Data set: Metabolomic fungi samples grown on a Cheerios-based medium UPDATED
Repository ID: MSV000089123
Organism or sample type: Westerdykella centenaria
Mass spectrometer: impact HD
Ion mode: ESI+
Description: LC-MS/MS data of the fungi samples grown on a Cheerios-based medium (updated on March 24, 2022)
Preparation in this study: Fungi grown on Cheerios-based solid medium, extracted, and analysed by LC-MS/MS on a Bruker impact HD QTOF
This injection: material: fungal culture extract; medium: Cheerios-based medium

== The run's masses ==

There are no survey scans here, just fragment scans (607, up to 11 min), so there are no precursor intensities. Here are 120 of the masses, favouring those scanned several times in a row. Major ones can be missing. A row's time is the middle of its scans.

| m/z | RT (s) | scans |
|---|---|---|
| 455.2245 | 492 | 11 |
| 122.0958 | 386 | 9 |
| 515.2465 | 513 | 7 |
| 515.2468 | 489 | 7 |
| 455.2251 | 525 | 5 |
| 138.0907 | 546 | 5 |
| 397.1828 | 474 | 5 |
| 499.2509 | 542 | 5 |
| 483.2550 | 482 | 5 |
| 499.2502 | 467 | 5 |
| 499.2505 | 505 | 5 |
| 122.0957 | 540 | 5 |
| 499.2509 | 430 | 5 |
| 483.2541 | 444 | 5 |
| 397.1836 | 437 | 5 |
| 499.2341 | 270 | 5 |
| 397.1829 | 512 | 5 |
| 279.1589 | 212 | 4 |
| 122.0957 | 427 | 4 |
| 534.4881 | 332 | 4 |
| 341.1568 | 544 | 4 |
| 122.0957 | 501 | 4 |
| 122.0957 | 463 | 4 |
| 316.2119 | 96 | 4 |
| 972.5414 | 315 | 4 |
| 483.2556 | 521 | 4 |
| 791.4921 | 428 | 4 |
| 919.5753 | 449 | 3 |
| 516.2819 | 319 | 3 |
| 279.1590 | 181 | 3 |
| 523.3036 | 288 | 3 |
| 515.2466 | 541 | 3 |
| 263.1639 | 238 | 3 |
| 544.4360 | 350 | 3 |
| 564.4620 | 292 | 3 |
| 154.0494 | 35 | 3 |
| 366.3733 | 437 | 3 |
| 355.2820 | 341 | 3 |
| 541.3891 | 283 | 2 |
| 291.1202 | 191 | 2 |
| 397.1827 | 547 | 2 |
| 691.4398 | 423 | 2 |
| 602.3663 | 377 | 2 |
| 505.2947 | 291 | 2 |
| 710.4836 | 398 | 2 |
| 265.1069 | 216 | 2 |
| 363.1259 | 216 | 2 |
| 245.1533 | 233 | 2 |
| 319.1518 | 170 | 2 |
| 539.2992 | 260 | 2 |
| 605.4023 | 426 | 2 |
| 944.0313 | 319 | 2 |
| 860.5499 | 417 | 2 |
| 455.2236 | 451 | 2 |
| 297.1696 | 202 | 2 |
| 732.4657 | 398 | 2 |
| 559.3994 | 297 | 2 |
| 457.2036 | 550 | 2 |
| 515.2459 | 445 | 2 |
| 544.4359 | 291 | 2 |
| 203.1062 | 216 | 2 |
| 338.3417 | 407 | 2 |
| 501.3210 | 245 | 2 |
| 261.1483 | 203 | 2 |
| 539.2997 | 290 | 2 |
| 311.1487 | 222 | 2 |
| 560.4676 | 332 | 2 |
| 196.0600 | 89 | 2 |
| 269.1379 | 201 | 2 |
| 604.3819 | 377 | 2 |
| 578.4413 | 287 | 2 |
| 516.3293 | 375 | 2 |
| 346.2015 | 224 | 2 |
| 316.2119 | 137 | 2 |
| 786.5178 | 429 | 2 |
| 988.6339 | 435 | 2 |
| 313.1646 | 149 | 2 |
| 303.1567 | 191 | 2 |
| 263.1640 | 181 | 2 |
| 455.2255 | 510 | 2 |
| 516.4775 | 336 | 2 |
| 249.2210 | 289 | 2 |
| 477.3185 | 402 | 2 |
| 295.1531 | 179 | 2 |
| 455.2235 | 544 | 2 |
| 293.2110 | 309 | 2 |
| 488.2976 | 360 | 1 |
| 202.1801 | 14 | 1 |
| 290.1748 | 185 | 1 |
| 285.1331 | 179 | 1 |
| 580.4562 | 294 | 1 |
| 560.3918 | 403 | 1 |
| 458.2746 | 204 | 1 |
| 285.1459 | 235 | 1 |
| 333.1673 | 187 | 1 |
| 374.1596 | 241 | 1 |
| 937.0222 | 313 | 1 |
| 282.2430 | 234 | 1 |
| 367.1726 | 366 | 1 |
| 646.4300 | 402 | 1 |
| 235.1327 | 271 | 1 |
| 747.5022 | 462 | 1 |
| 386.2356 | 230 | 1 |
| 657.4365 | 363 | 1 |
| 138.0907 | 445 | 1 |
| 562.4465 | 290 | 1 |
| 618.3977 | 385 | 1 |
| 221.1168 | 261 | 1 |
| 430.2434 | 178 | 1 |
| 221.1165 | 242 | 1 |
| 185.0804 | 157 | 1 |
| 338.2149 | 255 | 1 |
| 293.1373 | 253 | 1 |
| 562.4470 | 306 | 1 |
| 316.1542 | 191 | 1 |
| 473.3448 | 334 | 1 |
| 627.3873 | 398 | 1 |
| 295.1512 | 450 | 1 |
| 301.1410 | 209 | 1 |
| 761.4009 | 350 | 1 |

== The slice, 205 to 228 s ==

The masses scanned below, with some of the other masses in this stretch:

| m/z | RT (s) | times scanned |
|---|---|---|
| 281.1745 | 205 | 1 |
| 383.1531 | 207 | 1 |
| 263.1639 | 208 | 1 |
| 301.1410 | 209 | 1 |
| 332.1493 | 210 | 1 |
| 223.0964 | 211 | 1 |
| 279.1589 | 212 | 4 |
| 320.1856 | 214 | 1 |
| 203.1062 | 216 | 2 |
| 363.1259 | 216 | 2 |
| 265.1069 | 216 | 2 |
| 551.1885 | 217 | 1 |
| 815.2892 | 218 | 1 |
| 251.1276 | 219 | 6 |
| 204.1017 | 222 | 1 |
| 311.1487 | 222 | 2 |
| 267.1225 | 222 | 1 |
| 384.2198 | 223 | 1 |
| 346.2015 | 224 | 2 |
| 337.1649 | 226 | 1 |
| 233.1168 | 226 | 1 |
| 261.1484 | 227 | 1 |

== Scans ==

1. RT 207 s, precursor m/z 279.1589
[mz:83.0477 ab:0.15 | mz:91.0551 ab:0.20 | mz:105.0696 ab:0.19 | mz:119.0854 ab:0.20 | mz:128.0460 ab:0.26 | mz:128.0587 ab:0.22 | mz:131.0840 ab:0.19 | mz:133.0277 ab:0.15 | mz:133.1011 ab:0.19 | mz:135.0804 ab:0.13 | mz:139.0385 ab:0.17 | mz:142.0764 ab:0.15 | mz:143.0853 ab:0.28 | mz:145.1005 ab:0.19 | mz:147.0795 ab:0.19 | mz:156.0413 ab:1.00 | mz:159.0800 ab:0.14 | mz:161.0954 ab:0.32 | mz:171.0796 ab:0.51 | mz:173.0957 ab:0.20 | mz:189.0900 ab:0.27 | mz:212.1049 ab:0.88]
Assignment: Likely formula C16H22O4 ([M+H]+, ion C16H23O4+). Confidence 0.85.
Peak formulas, by exact mass: m/z 212.1049 C11H16O4+•; m/z 189.0900 C12H13O2+ loss of C4H10O2; m/z 173.0957 C12H13O+ loss of C4H10O3; m/z 161.0954 C11H13O+ loss of C5H10O3; m/z 159.0800 C11H11O+ loss of C5H12O3; m/z 156.0413 C7H8O4+•; m/z 147.0795 C10H11O+ loss of C6H12O3; m/z 145.1005 C11H13+ loss of C5H10O4; m/z 143.0853 C11H11+ loss of C5H12O4; m/z 142.0764 C11H10+•; m/z 139.0385 C7H7O3+ loss of C9H16O; m/z 135.0804 C9H11O+ loss of C7H12O3; m/z 133.1011 C10H13+ loss of C6H10O4; m/z 133.0277 C8H5O2+ loss of C8H18O2; m/z 131.0840 C10H11+ loss of C6H12O4; m/z 119.0854 C9H11+ loss of C7H12O4; m/z 105.0696 C8H9+ loss of C8H14O4; m/z 91.0551 C7H7+ loss of C9H16O4

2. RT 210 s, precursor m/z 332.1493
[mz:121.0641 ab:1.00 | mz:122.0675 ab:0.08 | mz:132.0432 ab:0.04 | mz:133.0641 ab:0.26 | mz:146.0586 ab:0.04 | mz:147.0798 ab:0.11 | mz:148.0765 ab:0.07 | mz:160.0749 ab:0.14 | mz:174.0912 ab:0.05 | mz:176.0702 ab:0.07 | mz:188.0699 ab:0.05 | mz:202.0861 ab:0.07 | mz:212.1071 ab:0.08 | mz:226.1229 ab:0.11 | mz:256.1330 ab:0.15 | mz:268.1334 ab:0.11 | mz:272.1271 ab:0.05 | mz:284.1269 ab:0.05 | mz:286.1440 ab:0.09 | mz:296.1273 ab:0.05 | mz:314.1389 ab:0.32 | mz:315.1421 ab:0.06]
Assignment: Likely formula C18H21NO5 ([M+H]+, ion C18H22NO5+). Confidence 0.84.
Peak formulas, by exact mass: m/z 314.1389 C18H20NO4+ loss of H2O; m/z 296.1273 C18H18NO3+ loss of 2 H2O; m/z 286.1440 C17H20NO3+ loss of CH2O2; m/z 284.1269 C17H18NO3+ loss of CH4O2; m/z 272.1271 C16H18NO3+ loss of C2H4O2; m/z 268.1334 C17H18NO2+ loss of CH2O2 + H2O; m/z 256.1330 C16H18NO2+ loss of C2H4O3; m/z 226.1229 C15H16NO+ loss of C3H6O4; m/z 212.1071 C14H14NO+ loss of C4H8O4; m/z 202.0861 C12H12NO2+ loss of C6H10O3; m/z 188.0699 C11H10NO2+ loss of C7H12O3; m/z 176.0702 C10H10NO2+ loss of C8H12O3; m/z 174.0912 C11H12NO+ loss of C7H10O4; m/z 160.0749 C10H10NO+ loss of C8H12O4; m/z 148.0765 C9H10NO+ loss of C9H12O4; m/z 147.0798 C10H11O+ loss of C8H11NO4; m/z 146.0586 C9H8NO+ loss of C9H14O4; m/z 133.0641 C9H9O+ loss of C9H13NO4; m/z 132.0432 C8H6NO+; m/z 121.0641 C8H9O+

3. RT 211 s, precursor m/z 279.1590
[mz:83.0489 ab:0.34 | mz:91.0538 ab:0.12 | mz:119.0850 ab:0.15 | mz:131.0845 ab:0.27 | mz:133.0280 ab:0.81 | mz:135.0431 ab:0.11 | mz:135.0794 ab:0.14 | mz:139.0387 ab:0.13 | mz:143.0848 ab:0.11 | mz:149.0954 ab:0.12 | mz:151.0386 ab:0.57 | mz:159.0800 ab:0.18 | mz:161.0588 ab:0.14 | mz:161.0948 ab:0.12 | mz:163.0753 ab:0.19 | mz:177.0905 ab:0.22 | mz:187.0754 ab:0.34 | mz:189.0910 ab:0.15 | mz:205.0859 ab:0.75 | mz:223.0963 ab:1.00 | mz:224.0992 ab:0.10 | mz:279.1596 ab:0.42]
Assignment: Likely formula C16H22O4 ([M+H]+, ion C16H23O4+). Confidence 0.84.
Peak formulas, by exact mass: m/z 279.1596 C16H23O4+ (precursor); m/z 223.0963 C12H15O4+ loss of C4H8; m/z 205.0859 C12H13O3+ loss of C4H10O; m/z 189.0910 C12H13O2+ loss of C4H10O2; m/z 177.0905 C11H13O2+ loss of C5H10O2; m/z 163.0753 C10H11O2+ loss of C6H12O2; m/z 161.0948 C11H13O+ loss of C5H10O3; m/z 161.0588 C10H9O2+ loss of C6H14O2; m/z 159.0800 C11H11O+ loss of C5H12O3; m/z 151.0386 C8H7O3+ loss of C8H16O; m/z 149.0954 C10H13O+ loss of C6H10O3; m/z 143.0848 C11H11+ loss of C5H12O4; m/z 139.0387 C7H7O3+ loss of C9H16O; m/z 135.0794 C9H11O+ loss of C7H12O3; m/z 135.0431 C8H7O2+ loss of C8H16O2; m/z 133.0280 C8H5O2+ loss of C8H18O2; m/z 131.0845 C10H11+ loss of C6H12O4; m/z 119.0850 C9H11+ loss of C7H12O4; m/z 91.0538 C7H7+ loss of C9H16O4; m/z 83.0489 C5H7O+ loss of C11H16O3

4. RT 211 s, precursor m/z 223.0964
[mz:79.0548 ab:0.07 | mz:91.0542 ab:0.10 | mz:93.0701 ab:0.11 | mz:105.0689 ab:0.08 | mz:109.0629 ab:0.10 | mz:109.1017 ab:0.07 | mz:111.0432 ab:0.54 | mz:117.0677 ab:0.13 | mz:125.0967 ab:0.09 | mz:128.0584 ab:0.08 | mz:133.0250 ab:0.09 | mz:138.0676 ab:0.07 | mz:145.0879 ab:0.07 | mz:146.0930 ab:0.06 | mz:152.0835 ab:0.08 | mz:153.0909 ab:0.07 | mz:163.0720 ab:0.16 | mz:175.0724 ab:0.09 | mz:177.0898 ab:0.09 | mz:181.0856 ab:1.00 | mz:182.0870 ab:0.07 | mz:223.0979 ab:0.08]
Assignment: Ion formula C12H15O4+; adduct and structure open. Confidence 1.00.
Peak formulas, by exact mass: m/z 223.0979 C12H15O4+ (precursor); m/z 181.0856 C10H13O3+ loss of C2H2O; m/z 177.0898 C11H13O2+ loss of CH2O2; m/z 153.0909 C9H13O2+ loss of C3H2O2; m/z 125.0967 C8H13O+ loss of C4H2O3; m/z 111.0432 C6H7O2+ loss of C6H8O2; m/z 109.1017 C8H13+ loss of C4H2O4; m/z 105.0689 C8H9+ loss of C4H6O4; m/z 93.0701 C7H9+ loss of C5H6O4; m/z 91.0542 C7H7+ loss of C5H8O4; m/z 79.0548 C6H7+ loss of C6H8O4

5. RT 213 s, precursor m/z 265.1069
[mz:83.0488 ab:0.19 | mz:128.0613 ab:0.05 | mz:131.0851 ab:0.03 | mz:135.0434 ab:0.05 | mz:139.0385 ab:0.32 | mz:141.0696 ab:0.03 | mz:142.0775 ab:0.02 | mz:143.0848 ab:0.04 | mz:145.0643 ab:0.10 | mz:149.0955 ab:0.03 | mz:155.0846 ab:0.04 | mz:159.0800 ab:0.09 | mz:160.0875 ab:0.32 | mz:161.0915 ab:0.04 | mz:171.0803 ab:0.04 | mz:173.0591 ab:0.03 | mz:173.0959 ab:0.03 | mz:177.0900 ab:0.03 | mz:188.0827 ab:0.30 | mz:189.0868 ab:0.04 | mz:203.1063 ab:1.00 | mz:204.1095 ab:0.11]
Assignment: Ion formula C14H17O5+; adduct and structure open. Confidence 1.00.
Peak formulas, by exact mass: m/z 203.1063 C13H15O2+ loss of CH2O3; m/z 188.0827 C12H12O2+•; m/z 160.0875 C11H12O+•; m/z 159.0800 C11H11O+ loss of C3H6O4; m/z 155.0846 C12H11+ loss of C2H6O5; m/z 145.0643 C10H9O+ loss of C4H8O4; m/z 143.0848 C11H11+ loss of C3H6O5; m/z 139.0385 C7H7O3+ loss of C7H10O2; m/z 135.0434 C8H7O2+ loss of C6H10O3; m/z 83.0488 C5H7O+ loss of C9H10O4

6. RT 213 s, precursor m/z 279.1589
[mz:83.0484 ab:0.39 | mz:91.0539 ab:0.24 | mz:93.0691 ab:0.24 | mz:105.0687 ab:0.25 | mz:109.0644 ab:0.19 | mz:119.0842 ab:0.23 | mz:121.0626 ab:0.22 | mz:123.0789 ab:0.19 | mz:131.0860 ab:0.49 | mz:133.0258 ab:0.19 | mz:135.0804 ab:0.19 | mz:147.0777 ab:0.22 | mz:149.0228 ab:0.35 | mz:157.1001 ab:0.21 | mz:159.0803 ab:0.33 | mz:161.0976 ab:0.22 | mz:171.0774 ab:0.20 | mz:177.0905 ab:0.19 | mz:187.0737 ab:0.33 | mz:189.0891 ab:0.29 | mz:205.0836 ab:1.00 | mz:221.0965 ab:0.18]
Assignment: Likely formula C16H22O4 ([M+H]+, ion C16H23O4+).

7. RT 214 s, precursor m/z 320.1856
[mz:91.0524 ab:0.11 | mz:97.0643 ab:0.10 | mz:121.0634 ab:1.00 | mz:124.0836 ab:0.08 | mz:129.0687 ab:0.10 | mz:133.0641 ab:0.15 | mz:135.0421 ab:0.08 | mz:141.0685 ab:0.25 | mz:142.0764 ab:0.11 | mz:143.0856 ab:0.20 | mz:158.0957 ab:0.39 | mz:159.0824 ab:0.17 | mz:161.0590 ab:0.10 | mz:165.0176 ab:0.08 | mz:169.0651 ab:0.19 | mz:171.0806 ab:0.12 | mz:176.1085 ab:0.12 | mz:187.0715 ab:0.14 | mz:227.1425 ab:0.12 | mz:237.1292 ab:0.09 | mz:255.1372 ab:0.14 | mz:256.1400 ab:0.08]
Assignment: Likely formula C18H25NO4 ([M+H]+, ion C18H26NO4+). Confidence 0.84.
Peak formulas, by exact mass: m/z 255.1372 C17H19O2+; m/z 227.1425 C16H19O+ loss of C2H7NO3; m/z 171.0806 C12H11O+ loss of C6H15NO3; m/z 169.0651 C12H9O+; m/z 165.0176 C8H5O4+ loss of C10H21N; m/z 161.0590 C10H9O2+ loss of C8H17NO2; m/z 158.0957 C11H12N+ loss of C7H14O4; m/z 143.0856 C11H11+ loss of C7H15NO4; m/z 142.0764 C11H10+•; m/z 141.0685 C11H9+ loss of C7H17NO4; m/z 133.0641 C9H9O+ loss of C9H17NO3; m/z 129.0687 C10H9+ loss of C8H17NO4; m/z 121.0634 C8H9O+ loss of C10H17NO3; m/z 97.0643 C6H9O+

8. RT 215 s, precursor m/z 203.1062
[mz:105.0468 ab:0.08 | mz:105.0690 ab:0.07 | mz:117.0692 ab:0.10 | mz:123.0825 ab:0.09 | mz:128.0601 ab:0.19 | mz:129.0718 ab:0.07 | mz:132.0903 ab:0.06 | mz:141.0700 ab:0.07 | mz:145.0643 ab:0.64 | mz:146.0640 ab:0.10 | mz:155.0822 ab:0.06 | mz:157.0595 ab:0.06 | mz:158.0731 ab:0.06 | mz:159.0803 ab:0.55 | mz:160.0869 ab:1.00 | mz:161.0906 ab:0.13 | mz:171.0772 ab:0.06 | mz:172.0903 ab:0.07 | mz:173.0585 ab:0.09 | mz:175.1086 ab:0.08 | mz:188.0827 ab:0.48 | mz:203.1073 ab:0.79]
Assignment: Ion formula C13H15O2+; adduct and structure open. Confidence 1.00.
Peak formulas, by exact mass: m/z 203.1073 C13H15O2+ (precursor); m/z 188.0827 C12H12O2+•; m/z 173.0585 C11H9O2+ loss of C2H6; m/z 160.0869 C11H12O+•; m/z 159.0803 C11H11O+ loss of C2H4O; m/z 145.0643 C10H9O+ loss of C3H6O; m/z 141.0700 C11H9+ loss of C2H6O2; m/z 117.0692 C9H9+ loss of C4H6O2; m/z 105.0690 C8H9+ loss of C5H6O2
Structure candidates for C13H14O2 [M+H]+, most likely first: 2,3,5,7-tetramethylchromen-4-one, Cc1cc(C)c2c(=O)c(C)c(C)oc2c1, p=0.15; 2,3,6,7-tetramethylchromen-4-one, Cc1cc2oc(C)c(C)c(=O)c2cc1C, p=0.09; other, p=0.76

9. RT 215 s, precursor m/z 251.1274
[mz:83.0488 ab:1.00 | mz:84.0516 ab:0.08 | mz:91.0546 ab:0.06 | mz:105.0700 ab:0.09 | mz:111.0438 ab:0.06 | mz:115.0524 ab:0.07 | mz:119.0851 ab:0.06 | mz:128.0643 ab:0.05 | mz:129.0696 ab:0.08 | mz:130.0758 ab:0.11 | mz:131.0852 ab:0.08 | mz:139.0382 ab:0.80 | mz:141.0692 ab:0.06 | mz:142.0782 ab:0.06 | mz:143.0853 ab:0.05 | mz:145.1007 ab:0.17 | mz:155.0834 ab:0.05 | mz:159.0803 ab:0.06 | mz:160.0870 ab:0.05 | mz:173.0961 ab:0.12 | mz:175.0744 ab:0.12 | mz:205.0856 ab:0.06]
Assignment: Likely formula C14H18O4 ([M+H]+, ion C14H19O4+). Confidence 0.95.
Peak formulas, by exact mass: m/z 205.0856 C12H13O3+ loss of C2H6O; m/z 175.0744 C11H11O2+ loss of C3H8O2; m/z 173.0961 C12H13O+ loss of C2H6O3; m/z 159.0803 C11H11O+ loss of C3H8O3; m/z 145.1007 C11H13+ loss of C3H6O4; m/z 143.0853 C11H11+ loss of C3H8O4; m/z 141.0692 C11H9+; m/z 139.0382 C7H7O3+ loss of C7H12O; m/z 131.0852 C10H11+ loss of C4H8O4; m/z 129.0696 C10H9+ loss of C4H10O4; m/z 119.0851 C9H11+ loss of C5H8O4; m/z 111.0438 C6H7O2+ loss of C8H12O2; m/z 105.0700 C8H9+ loss of C6H10O4; m/z 91.0546 C7H7+ loss of C7H12O4; m/z 83.0488 C5H7O+ loss of C9H12O3

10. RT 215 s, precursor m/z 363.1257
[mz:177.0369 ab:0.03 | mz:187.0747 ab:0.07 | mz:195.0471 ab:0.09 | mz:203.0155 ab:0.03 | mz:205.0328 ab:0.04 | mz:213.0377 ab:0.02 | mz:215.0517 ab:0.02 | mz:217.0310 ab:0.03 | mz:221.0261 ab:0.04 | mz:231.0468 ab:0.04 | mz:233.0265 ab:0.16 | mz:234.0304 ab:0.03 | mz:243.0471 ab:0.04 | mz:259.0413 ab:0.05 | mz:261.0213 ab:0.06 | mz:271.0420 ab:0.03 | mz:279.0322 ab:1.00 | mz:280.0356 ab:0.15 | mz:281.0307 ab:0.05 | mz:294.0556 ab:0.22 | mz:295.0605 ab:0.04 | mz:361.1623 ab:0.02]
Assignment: Tentative formulas, best first: C19H23O5S+ 0.46.

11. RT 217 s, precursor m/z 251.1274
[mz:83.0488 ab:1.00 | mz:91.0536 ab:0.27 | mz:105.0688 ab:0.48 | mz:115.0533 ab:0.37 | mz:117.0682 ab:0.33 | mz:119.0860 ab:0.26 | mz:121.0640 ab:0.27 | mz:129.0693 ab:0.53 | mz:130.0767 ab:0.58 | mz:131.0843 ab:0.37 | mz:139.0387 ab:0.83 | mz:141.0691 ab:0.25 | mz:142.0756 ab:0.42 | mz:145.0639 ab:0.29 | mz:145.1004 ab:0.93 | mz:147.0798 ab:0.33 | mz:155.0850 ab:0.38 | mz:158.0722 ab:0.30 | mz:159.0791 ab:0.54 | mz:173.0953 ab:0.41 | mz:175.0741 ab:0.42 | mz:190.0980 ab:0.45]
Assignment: Likely formula C14H18O4 ([M+H]+, ion C14H19O4+). Confidence 0.95.
Peak formulas, by exact mass: m/z 190.0980 C12H14O2+•; m/z 175.0741 C11H11O2+ loss of C3H8O2; m/z 173.0953 C12H13O+ loss of C2H6O3; m/z 159.0791 C11H11O+ loss of C3H8O3; m/z 158.0722 C11H10O+•; m/z 155.0850 C12H11+; m/z 147.0798 C10H11O+ loss of C4H8O3; m/z 145.1004 C11H13+ loss of C3H6O4; m/z 145.0639 C10H9O+ loss of C4H10O3; m/z 141.0691 C11H9+; m/z 139.0387 C7H7O3+ loss of C7H12O; m/z 131.0843 C10H11+ loss of C4H8O4; m/z 130.0767 C10H10+•; m/z 129.0693 C10H9+ loss of C4H10O4; m/z 121.0640 C8H9O+ loss of C6H10O3; m/z 119.0860 C9H11+ loss of C5H8O4; m/z 115.0533 C9H7+ loss of C5H12O4; m/z 105.0688 C8H9+ loss of C6H10O4; m/z 91.0536 C7H7+ loss of C7H12O4; m/z 83.0488 C5H7O+ loss of C9H12O3

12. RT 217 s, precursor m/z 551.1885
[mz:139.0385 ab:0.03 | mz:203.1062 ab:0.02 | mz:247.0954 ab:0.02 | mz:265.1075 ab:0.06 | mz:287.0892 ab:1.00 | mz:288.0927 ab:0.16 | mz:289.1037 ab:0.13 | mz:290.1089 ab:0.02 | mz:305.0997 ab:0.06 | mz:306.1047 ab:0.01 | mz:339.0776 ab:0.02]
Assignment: Ion formula C28H32NaO10+; adduct and structure open. Confidence 0.96.
Peak formulas, by exact mass: m/z 289.1037 C14H18NaO5+; m/z 265.1075 C14H17O5+

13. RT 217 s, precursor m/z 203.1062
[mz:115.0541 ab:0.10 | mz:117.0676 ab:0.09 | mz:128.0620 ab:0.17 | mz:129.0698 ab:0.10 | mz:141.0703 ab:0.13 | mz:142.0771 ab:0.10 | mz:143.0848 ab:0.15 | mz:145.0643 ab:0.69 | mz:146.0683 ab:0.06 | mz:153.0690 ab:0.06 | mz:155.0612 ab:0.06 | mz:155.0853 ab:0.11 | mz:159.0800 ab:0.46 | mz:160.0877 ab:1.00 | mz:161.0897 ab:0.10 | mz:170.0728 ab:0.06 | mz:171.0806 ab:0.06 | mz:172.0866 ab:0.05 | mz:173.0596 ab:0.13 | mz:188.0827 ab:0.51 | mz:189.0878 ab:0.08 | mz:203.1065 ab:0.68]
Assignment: Ion formula C13H15O2+; adduct and structure open. Confidence 1.00.
Peak formulas, by exact mass: m/z 203.1065 C13H15O2+ (precursor); m/z 188.0827 C12H12O2+•; m/z 173.0596 C11H9O2+ loss of C2H6; m/z 171.0806 C12H11O+ loss of CH4O; m/z 160.0877 C11H12O+•; m/z 159.0800 C11H11O+ loss of C2H4O; m/z 155.0853 C12H11+ loss of CH4O2; m/z 153.0690 C12H9+; m/z 145.0643 C10H9O+ loss of C3H6O; m/z 143.0848 C11H11+ loss of C2H4O2; m/z 141.0703 C11H9+ loss of C2H6O2; m/z 129.0698 C10H9+ loss of C3H6O2; m/z 128.0620 C10H8+•; m/z 115.0541 C9H7+ loss of C4H8O2
Structure candidates for C13H14O2 [M+H]+, most likely first: 2,3,5,7-tetramethylchromen-4-one, Cc1cc(C)c2c(=O)c(C)c(C)oc2c1, p=0.15; 2,3,6,7-tetramethylchromen-4-one, Cc1cc2oc(C)c(C)c(=O)c2cc1C, p=0.09; other, p=0.76

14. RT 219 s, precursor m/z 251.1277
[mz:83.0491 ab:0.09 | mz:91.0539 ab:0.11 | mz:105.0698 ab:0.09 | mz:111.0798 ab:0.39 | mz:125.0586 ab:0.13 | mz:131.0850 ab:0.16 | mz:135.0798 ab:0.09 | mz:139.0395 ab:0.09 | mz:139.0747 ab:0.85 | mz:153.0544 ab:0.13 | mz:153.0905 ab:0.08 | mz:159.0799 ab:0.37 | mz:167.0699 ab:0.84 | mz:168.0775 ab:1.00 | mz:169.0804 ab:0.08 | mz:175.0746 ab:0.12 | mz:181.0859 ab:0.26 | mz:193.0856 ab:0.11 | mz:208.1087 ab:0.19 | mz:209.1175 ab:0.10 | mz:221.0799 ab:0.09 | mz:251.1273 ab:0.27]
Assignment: Likely formula C14H18O4 ([M+H]+, ion C14H19O4+). Confidence 0.89.
Peak formulas, by exact mass: m/z 251.1273 C14H19O4+ (precursor); m/z 221.0799 C12H13O4+ loss of C2H6; m/z 209.1175 C12H17O3+ loss of C2H2O; m/z 208.1087 C12H16O3+•; m/z 193.0856 C11H13O3+ loss of C3H6O; m/z 181.0859 C10H13O3+ loss of C4H6O; m/z 175.0746 C11H11O2+ loss of C3H8O2; m/z 168.0775 C9H12O3+•; m/z 167.0699 C9H11O3+ loss of C5H8O; m/z 159.0799 C11H11O+ loss of C3H8O3; m/z 153.0905 C9H13O2+ loss of C5H6O2; m/z 153.0544 C8H9O3+ loss of C6H10O; m/z 139.0747 C8H11O2+ loss of C6H8O2; m/z 139.0395 C7H7O3+ loss of C7H12O; m/z 135.0798 C9H11O+ loss of C5H8O3; m/z 131.0850 C10H11+ loss of C4H8O4; m/z 125.0586 C7H9O2+ loss of C7H10O2; m/z 111.0798 C7H11O+ loss of C7H8O3; m/z 105.0698 C8H9+ loss of C6H10O4; m/z 91.0539 C7H7+ loss of C7H12O4; m/z 83.0491 C5H7O+ loss of C9H12O3

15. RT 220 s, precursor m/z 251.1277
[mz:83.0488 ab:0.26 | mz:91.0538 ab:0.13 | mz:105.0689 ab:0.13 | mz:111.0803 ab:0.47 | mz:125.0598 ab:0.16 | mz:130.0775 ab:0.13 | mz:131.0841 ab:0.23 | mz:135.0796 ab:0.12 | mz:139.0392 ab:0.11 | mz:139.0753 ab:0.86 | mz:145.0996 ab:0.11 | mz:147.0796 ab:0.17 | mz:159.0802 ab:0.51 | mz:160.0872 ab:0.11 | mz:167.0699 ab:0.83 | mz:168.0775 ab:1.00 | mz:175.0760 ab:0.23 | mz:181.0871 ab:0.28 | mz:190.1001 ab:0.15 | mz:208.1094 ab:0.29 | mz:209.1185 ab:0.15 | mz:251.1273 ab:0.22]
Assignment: Likely formula C14H18O4 ([M+H]+, ion C14H19O4+). Confidence 0.92.
Peak formulas, by exact mass: m/z 251.1273 C14H19O4+ (precursor); m/z 208.1094 C12H16O3+•; m/z 175.0760 C11H11O2+ loss of C3H8O2; m/z 168.0775 C9H12O3+•; m/z 167.0699 C9H11O3+ loss of C5H8O; m/z 160.0872 C11H12O+•; m/z 159.0802 C11H11O+ loss of C3H8O3; m/z 147.0796 C10H11O+ loss of C4H8O3; m/z 145.0996 C11H13+ loss of C3H6O4; m/z 139.0753 C8H11O2+ loss of C6H8O2; m/z 139.0392 C7H7O3+ loss of C7H12O; m/z 135.0796 C9H11O+ loss of C5H8O3; m/z 131.0841 C10H11+ loss of C4H8O4; m/z 130.0775 C10H10+•; m/z 125.0598 C7H9O2+ loss of C7H10O2; m/z 111.0803 C7H11O+ loss of C7H8O3; m/z 105.0689 C8H9+ loss of C6H10O4; m/z 91.0538 C7H7+ loss of C7H12O4; m/z 83.0488 C5H7O+ loss of C9H12O3

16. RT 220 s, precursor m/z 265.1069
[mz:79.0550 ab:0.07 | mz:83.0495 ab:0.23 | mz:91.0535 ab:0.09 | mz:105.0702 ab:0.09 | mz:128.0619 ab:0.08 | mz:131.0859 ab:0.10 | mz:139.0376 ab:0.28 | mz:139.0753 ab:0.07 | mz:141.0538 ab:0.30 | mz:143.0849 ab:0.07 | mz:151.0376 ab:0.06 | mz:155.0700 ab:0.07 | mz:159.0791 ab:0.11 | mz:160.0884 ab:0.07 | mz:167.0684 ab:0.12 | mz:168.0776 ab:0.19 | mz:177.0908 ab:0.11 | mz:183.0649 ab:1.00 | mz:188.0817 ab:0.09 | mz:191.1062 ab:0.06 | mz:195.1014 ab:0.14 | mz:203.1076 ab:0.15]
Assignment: Likely formula C14H16O5 ([M+H]+, ion C14H17O5+). Confidence 0.84.
Peak formulas, by exact mass: m/z 203.1076 C13H15O2+ loss of CH2O3; m/z 195.1014 C11H15O3+ loss of C3H2O2; m/z 191.1062 C12H15O2+ loss of C2H2O3; m/z 183.0649 C9H11O4+ loss of C5H6O; m/z 177.0908 C11H13O2+ loss of C3H4O3; m/z 168.0776 C9H12O3+•; m/z 159.0791 C11H11O+ loss of C3H6O4; m/z 155.0700 C8H11O3+ loss of C6H6O2; m/z 151.0376 C8H7O3+ loss of C6H10O2; m/z 143.0849 C11H11+ loss of C3H6O5; m/z 141.0538 C7H9O3+ loss of C7H8O2; m/z 139.0753 C8H11O2+ loss of C6H6O3; m/z 139.0376 C7H7O3+ loss of C7H10O2; m/z 131.0859 C10H11+ loss of C4H6O5; m/z 105.0702 C8H9+ loss of C6H8O5; m/z 91.0535 C7H7+ loss of C7H10O5; m/z 83.0495 C5H7O+ loss of C9H10O4; m/z 79.0550 C6H7+ loss of C8H10O5
Structure candidates for C14H16O5 [M+H]+, most likely first: Infectopyrone, COc1cc(C(C)=CC(C)=CC(=O)O)oc(=O)c1C, p=0.11; COc1cc(C2(C)OC2C=CC(C)=O)oc(=O)c1C (in silico), p=0.05; COc1cc(C(C)C2OC(=O)C=C2C)oc(=O)c1C, p=0.03; other, p=0.81

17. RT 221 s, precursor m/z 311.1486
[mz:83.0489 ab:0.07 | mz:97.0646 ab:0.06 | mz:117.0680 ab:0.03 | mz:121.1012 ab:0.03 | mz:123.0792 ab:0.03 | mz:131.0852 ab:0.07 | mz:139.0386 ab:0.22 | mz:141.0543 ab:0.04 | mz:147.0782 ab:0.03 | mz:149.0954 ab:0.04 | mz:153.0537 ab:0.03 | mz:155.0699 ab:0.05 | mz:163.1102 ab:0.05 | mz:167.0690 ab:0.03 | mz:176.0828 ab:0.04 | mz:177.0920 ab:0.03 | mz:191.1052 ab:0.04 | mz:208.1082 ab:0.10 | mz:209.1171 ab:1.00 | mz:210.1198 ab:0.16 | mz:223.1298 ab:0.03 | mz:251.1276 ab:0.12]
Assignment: Best ion formula, uncertain: C16H23O6+. Confidence 0.51.
Peak formulas, by exact mass: m/z 251.1276 C14H19O4+ loss of C2H4O2; m/z 209.1171 C12H17O3+ loss of C4H6O3; m/z 208.1082 C12H16O3+•; m/z 191.1052 C12H15O2+ loss of C4H8O4; m/z 163.1102 C11H15O+ loss of C5H8O5; m/z 155.0699 C8H11O3+ loss of C8H12O3; m/z 149.0954 C10H13O+ loss of C6H10O5; m/z 139.0386 C7H7O3+ loss of C9H16O3; m/z 131.0852 C10H11+ loss of C6H12O6; m/z 97.0646 C6H9O+; m/z 83.0489 C5H7O+

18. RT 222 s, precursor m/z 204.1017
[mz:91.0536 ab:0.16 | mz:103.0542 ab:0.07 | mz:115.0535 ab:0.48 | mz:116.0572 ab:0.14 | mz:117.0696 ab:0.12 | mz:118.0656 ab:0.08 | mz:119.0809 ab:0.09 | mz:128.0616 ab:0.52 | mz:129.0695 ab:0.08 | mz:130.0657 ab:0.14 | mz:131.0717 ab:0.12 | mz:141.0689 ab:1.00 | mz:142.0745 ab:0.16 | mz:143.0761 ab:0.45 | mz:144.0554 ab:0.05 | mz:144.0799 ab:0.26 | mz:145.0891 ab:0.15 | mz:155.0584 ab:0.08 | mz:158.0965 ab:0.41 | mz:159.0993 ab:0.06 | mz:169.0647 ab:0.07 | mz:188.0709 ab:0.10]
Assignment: Ion formula C12H14NO2+; adduct and structure open. Confidence 0.99.
Peak formulas, by exact mass: m/z 188.0709 C11H10NO2+ loss of CH4; m/z 169.0647 C12H9O+ loss of H2O + NH3; m/z 158.0965 C11H12N+ loss of CH2O2; m/z 145.0891 C10H11N+•; m/z 144.0799 C10H10N+ loss of C2H4O2; m/z 141.0689 C11H9+ loss of CH5NO2; m/z 131.0717 C9H9N+•; m/z 129.0695 C10H9+ loss of C2H5NO2; m/z 128.0616 C10H8+•; m/z 118.0656 C8H8N+ loss of C4H6O2; m/z 117.0696 C9H9+ loss of C3H5NO2; m/z 115.0535 C9H7+ loss of C3H7NO2; m/z 103.0542 C8H7+ loss of C4H7NO2; m/z 91.0536 C7H7+ loss of C5H7NO2

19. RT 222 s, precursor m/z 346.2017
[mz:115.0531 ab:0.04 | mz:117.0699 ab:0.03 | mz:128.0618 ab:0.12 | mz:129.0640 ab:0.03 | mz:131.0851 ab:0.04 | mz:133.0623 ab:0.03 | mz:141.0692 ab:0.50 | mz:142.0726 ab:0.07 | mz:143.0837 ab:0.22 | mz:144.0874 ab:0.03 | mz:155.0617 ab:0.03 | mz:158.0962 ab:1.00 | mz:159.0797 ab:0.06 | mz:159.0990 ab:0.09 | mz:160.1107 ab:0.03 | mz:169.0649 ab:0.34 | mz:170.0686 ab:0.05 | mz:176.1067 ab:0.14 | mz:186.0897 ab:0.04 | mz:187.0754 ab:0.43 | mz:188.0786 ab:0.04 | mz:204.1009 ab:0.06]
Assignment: Ion formula C20H28NO4+; adduct and structure open. Confidence 1.00.
Peak formulas, by exact mass: m/z 204.1009 C12H14NO2+ loss of C8H14O2; m/z 187.0754 C12H11O2+ loss of C8H17NO2; m/z 176.1067 C11H14NO+ loss of C9H14O3; m/z 169.0649 C12H9O+ loss of C8H19NO3; m/z 159.0797 C11H11O+ loss of C9H17NO3; m/z 158.0962 C11H12N+ loss of C9H16O4; m/z 141.0692 C11H9+; m/z 128.0618 C10H8+•

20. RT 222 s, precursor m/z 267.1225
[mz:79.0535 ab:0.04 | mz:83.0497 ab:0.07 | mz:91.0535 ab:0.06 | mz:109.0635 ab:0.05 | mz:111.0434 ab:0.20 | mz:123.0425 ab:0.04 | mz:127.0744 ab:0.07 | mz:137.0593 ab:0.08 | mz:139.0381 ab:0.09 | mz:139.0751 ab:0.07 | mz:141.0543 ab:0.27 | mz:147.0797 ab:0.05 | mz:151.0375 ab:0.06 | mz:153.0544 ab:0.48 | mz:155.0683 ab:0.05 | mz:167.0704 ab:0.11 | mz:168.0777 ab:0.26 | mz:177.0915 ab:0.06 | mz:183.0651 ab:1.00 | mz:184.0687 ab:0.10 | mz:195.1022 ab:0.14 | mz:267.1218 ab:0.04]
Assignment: Likely formula C14H18O5 ([M+H]+, ion C14H19O5+). Confidence 0.82.
Peak formulas, by exact mass: m/z 267.1218 C14H19O5+ (precursor); m/z 195.1022 C11H15O3+ loss of C3H4O2; m/z 183.0651 C9H11O4+ loss of C5H8O; m/z 177.0915 C11H13O2+ loss of C3H6O3; m/z 168.0777 C9H12O3+•; m/z 167.0704 C9H11O3+ loss of C5H8O2; m/z 153.0544 C8H9O3+ loss of C6H10O2; m/z 151.0375 C8H7O3+ loss of C6H12O2; m/z 147.0797 C10H11O+ loss of C4H8O4; m/z 141.0543 C7H9O3+ loss of C7H10O2; m/z 139.0751 C8H11O2+ loss of C6H8O3; m/z 139.0381 C7H7O3+ loss of C7H12O2; m/z 127.0744 C7H11O2+ loss of C7H8O3; m/z 111.0434 C6H7O2+ loss of C8H12O3; m/z 109.0635 C7H9O+ loss of C7H10O4; m/z 91.0535 C7H7+ loss of C7H12O5; m/z 83.0497 C5H7O+ loss of C9H12O4; m/z 79.0535 C6H7+ loss of C8H12O5

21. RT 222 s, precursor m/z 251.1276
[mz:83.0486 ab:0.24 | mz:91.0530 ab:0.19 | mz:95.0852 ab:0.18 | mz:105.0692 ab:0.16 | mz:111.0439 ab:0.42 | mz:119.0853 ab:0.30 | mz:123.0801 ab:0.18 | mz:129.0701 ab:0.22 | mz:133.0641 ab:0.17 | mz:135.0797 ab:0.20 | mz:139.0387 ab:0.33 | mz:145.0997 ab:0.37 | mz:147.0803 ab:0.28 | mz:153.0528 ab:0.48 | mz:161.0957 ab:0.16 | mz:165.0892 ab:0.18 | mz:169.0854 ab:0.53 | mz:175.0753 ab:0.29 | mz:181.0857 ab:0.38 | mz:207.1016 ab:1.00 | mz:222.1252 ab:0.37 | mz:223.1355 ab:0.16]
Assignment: Likely formula C14H18O4 ([M+H]+, ion C14H19O4+). Confidence 0.96.
Peak formulas, by exact mass: m/z 222.1252 C13H18O3+•; m/z 207.1016 C12H15O3+ loss of C2H4O; m/z 181.0857 C10H13O3+ loss of C4H6O; m/z 175.0753 C11H11O2+ loss of C3H8O2; m/z 169.0854 C9H13O3+ loss of C5H6O; m/z 161.0957 C11H13O+ loss of C3H6O3; m/z 147.0803 C10H11O+ loss of C4H8O3; m/z 145.0997 C11H13+ loss of C3H6O4; m/z 139.0387 C7H7O3+ loss of C7H12O; m/z 135.0797 C9H11O+ loss of C5H8O3; m/z 133.0641 C9H9O+ loss of C5H10O3; m/z 129.0701 C10H9+ loss of C4H10O4; m/z 119.0853 C9H11+ loss of C5H8O4; m/z 111.0439 C6H7O2+ loss of C8H12O2; m/z 105.0692 C8H9+ loss of C6H10O4; m/z 95.0852 C7H11+ loss of C7H8O4; m/z 91.0530 C7H7+ loss of C7H12O4; m/z 83.0486 C5H7O+ loss of C9H12O3

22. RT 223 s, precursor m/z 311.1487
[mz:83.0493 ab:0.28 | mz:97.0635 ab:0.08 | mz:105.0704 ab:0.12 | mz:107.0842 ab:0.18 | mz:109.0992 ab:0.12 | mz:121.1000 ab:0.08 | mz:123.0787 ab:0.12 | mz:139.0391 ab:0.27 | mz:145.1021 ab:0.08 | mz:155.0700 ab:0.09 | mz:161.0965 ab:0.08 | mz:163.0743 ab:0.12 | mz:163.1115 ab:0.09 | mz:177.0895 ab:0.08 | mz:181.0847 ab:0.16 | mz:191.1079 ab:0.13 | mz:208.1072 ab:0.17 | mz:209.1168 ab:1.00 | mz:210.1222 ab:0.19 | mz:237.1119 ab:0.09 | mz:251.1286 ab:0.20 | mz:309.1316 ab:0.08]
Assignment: Likely formula C16H22O6 ([M+H]+, ion C16H23O6+). Confidence 0.79.
Peak formulas, by exact mass: m/z 251.1286 C14H19O4+ loss of C2H4O2; m/z 237.1119 C13H17O4+ loss of C3H6O2; m/z 209.1168 C12H17O3+ loss of C4H6O3; m/z 181.0847 C10H13O3+ loss of C6H10O3; m/z 177.0895 C11H13O2+ loss of C5H10O4; m/z 163.1115 C11H15O+ loss of C5H8O5; m/z 163.0743 C10H11O2+ loss of C6H12O4; m/z 161.0965 C11H13O+ loss of C5H10O5; m/z 155.0700 C8H11O3+ loss of C8H12O3; m/z 145.1021 C11H13+ loss of C5H10O6; m/z 139.0391 C7H7O3+ loss of C9H16O3; m/z 121.1000 C9H13+ loss of C7H10O6; m/z 107.0842 C8H11+; m/z 105.0704 C8H9+; m/z 97.0635 C6H9O+; m/z 83.0493 C5H7O+

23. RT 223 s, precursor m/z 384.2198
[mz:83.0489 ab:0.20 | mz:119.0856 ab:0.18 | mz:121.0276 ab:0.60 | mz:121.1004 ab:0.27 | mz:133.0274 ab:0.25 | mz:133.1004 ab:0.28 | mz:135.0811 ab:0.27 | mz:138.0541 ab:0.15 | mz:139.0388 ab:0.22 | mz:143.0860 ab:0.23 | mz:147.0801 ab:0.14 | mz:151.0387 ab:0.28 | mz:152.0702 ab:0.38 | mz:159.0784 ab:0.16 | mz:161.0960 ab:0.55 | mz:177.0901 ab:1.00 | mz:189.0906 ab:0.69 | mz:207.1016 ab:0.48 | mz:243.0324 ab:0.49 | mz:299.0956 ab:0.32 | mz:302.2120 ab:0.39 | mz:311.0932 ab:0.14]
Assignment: Tentative formulas, best first: C20H34NO4S+ 0.58; C23H30NO4+ 0.08. Under C20H34NO4S+: assigned product ions: 207.1016 C12H15O3+, 189.0906 C12H13O2+, 177.0901 C11H13O2+, 161.0960 C11H13O+, 152.0702 C8H10NO2+, 151.0387 C8H7O3+, 147.0801 C10H11O+, 143.0860 C11H11+, 139.0388 C7H7O3+, 138.0541 C7H8NO2+, 135.0811 C9H11O+, 133.1004 C10H13+, 133.0274 C8H5O2+, 121.1004 C9H13+, 121.0276 C7H5O2+, 119.0856 C9H11+, 83.0489 C5H7O+.

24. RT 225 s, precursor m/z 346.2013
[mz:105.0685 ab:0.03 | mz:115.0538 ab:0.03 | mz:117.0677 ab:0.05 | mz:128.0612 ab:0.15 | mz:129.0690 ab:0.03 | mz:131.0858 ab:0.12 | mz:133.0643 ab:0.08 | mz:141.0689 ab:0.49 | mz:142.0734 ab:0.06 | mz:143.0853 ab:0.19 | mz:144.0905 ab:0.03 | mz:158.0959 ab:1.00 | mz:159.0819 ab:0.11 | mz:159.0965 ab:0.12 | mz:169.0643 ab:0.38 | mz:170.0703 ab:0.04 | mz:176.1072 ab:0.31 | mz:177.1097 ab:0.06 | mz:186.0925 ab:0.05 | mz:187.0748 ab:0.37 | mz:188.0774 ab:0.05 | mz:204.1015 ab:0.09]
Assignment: Ion formula C20H28NO4+; adduct and structure open. Confidence 1.00.
Peak formulas, by exact mass: m/z 204.1015 C12H14NO2+ loss of C8H14O2; m/z 187.0748 C12H11O2+ loss of C8H17NO2; m/z 176.1072 C11H14NO+ loss of C9H14O3; m/z 169.0643 C12H9O+ loss of C8H19NO3; m/z 158.0959 C11H12N+ loss of C9H16O4; m/z 143.0853 C11H11+; m/z 141.0689 C11H9+; m/z 133.0643 C9H9O+; m/z 131.0858 C10H11+; m/z 128.0612 C10H8+•

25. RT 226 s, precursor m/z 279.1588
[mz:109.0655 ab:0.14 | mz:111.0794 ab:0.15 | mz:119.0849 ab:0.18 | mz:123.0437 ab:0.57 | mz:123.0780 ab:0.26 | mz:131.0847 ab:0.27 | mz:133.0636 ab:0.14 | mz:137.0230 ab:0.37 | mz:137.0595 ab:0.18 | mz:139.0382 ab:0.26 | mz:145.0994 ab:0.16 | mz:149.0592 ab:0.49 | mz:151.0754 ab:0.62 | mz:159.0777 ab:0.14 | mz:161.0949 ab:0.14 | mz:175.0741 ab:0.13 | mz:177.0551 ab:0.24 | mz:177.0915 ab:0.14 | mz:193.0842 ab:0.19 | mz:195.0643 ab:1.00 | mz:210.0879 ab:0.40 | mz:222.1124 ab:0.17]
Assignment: Ion formula C16H23O4+; adduct and structure open. Confidence 1.00.
Peak formulas, by exact mass: m/z 210.0879 C11H14O4+•; m/z 195.0643 C10H11O4+ loss of C6H12; m/z 193.0842 C11H13O3+ loss of C5H10O; m/z 177.0915 C11H13O2+ loss of C5H10O2; m/z 177.0551 C10H9O3+ loss of C6H14O; m/z 175.0741 C11H11O2+ loss of C5H12O2; m/z 161.0949 C11H13O+ loss of C5H10O3; m/z 151.0754 C9H11O2+ loss of C7H12O2; m/z 149.0592 C9H9O2+ loss of C7H14O2; m/z 139.0382 C7H7O3+ loss of C9H16O; m/z 137.0230 C7H5O3+ loss of C9H18O; m/z 133.0636 C9H9O+ loss of C7H14O3; m/z 131.0847 C10H11+ loss of C6H12O4; m/z 119.0849 C9H11+ loss of C7H12O4; m/z 111.0794 C7H11O+ loss of C9H12O3; m/z 109.0655 C7H9O+ loss of C9H14O3

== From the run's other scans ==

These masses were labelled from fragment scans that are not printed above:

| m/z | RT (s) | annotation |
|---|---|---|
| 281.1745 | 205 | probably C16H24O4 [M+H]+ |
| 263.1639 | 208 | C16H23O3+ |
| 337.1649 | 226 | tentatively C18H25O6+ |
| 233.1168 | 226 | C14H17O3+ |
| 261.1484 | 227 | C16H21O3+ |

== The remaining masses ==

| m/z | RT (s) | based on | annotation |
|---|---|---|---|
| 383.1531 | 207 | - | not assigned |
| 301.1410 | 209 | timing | probably [M+Na]+ of the molecule that gives 279.1589 (C16H22O4) |
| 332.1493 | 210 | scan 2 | probably C18H21NO5 [M+H]+ |
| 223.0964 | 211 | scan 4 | C12H15O4+ |
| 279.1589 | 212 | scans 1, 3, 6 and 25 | probably C16H22O4 [M+H]+ |
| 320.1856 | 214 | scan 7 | probably C18H25NO4 [M+H]+ |
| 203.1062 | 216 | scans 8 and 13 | C13H15O2+ |
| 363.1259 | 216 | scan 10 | not assigned |
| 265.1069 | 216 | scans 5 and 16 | probably C14H16O5 [M+H]+ |
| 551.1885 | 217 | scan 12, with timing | probably [2M+Na]+ of the molecule that gives 265.1069 (C14H16O5) |
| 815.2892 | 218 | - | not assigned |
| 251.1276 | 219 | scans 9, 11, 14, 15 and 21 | probably C14H18O4 [M+H]+ |
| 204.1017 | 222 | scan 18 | C12H14NO2+ |
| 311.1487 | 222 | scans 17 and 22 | probably C16H22O6 [M+H]+ |
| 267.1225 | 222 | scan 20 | probably C14H18O5 [M+H]+ |
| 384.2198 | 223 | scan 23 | not assigned |
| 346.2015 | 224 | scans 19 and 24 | C20H28NO4+ |

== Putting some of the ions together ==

- At 212 s, 2 masses probably come from one molecule, C16H22O4: 279.1589 [M+H]+ and 301.1410 [M+Na]+.
- At 216 s, 2 masses probably come from one molecule, C14H16O5: 265.1069 [M+H]+ and 551.1885 [2M+Na]+.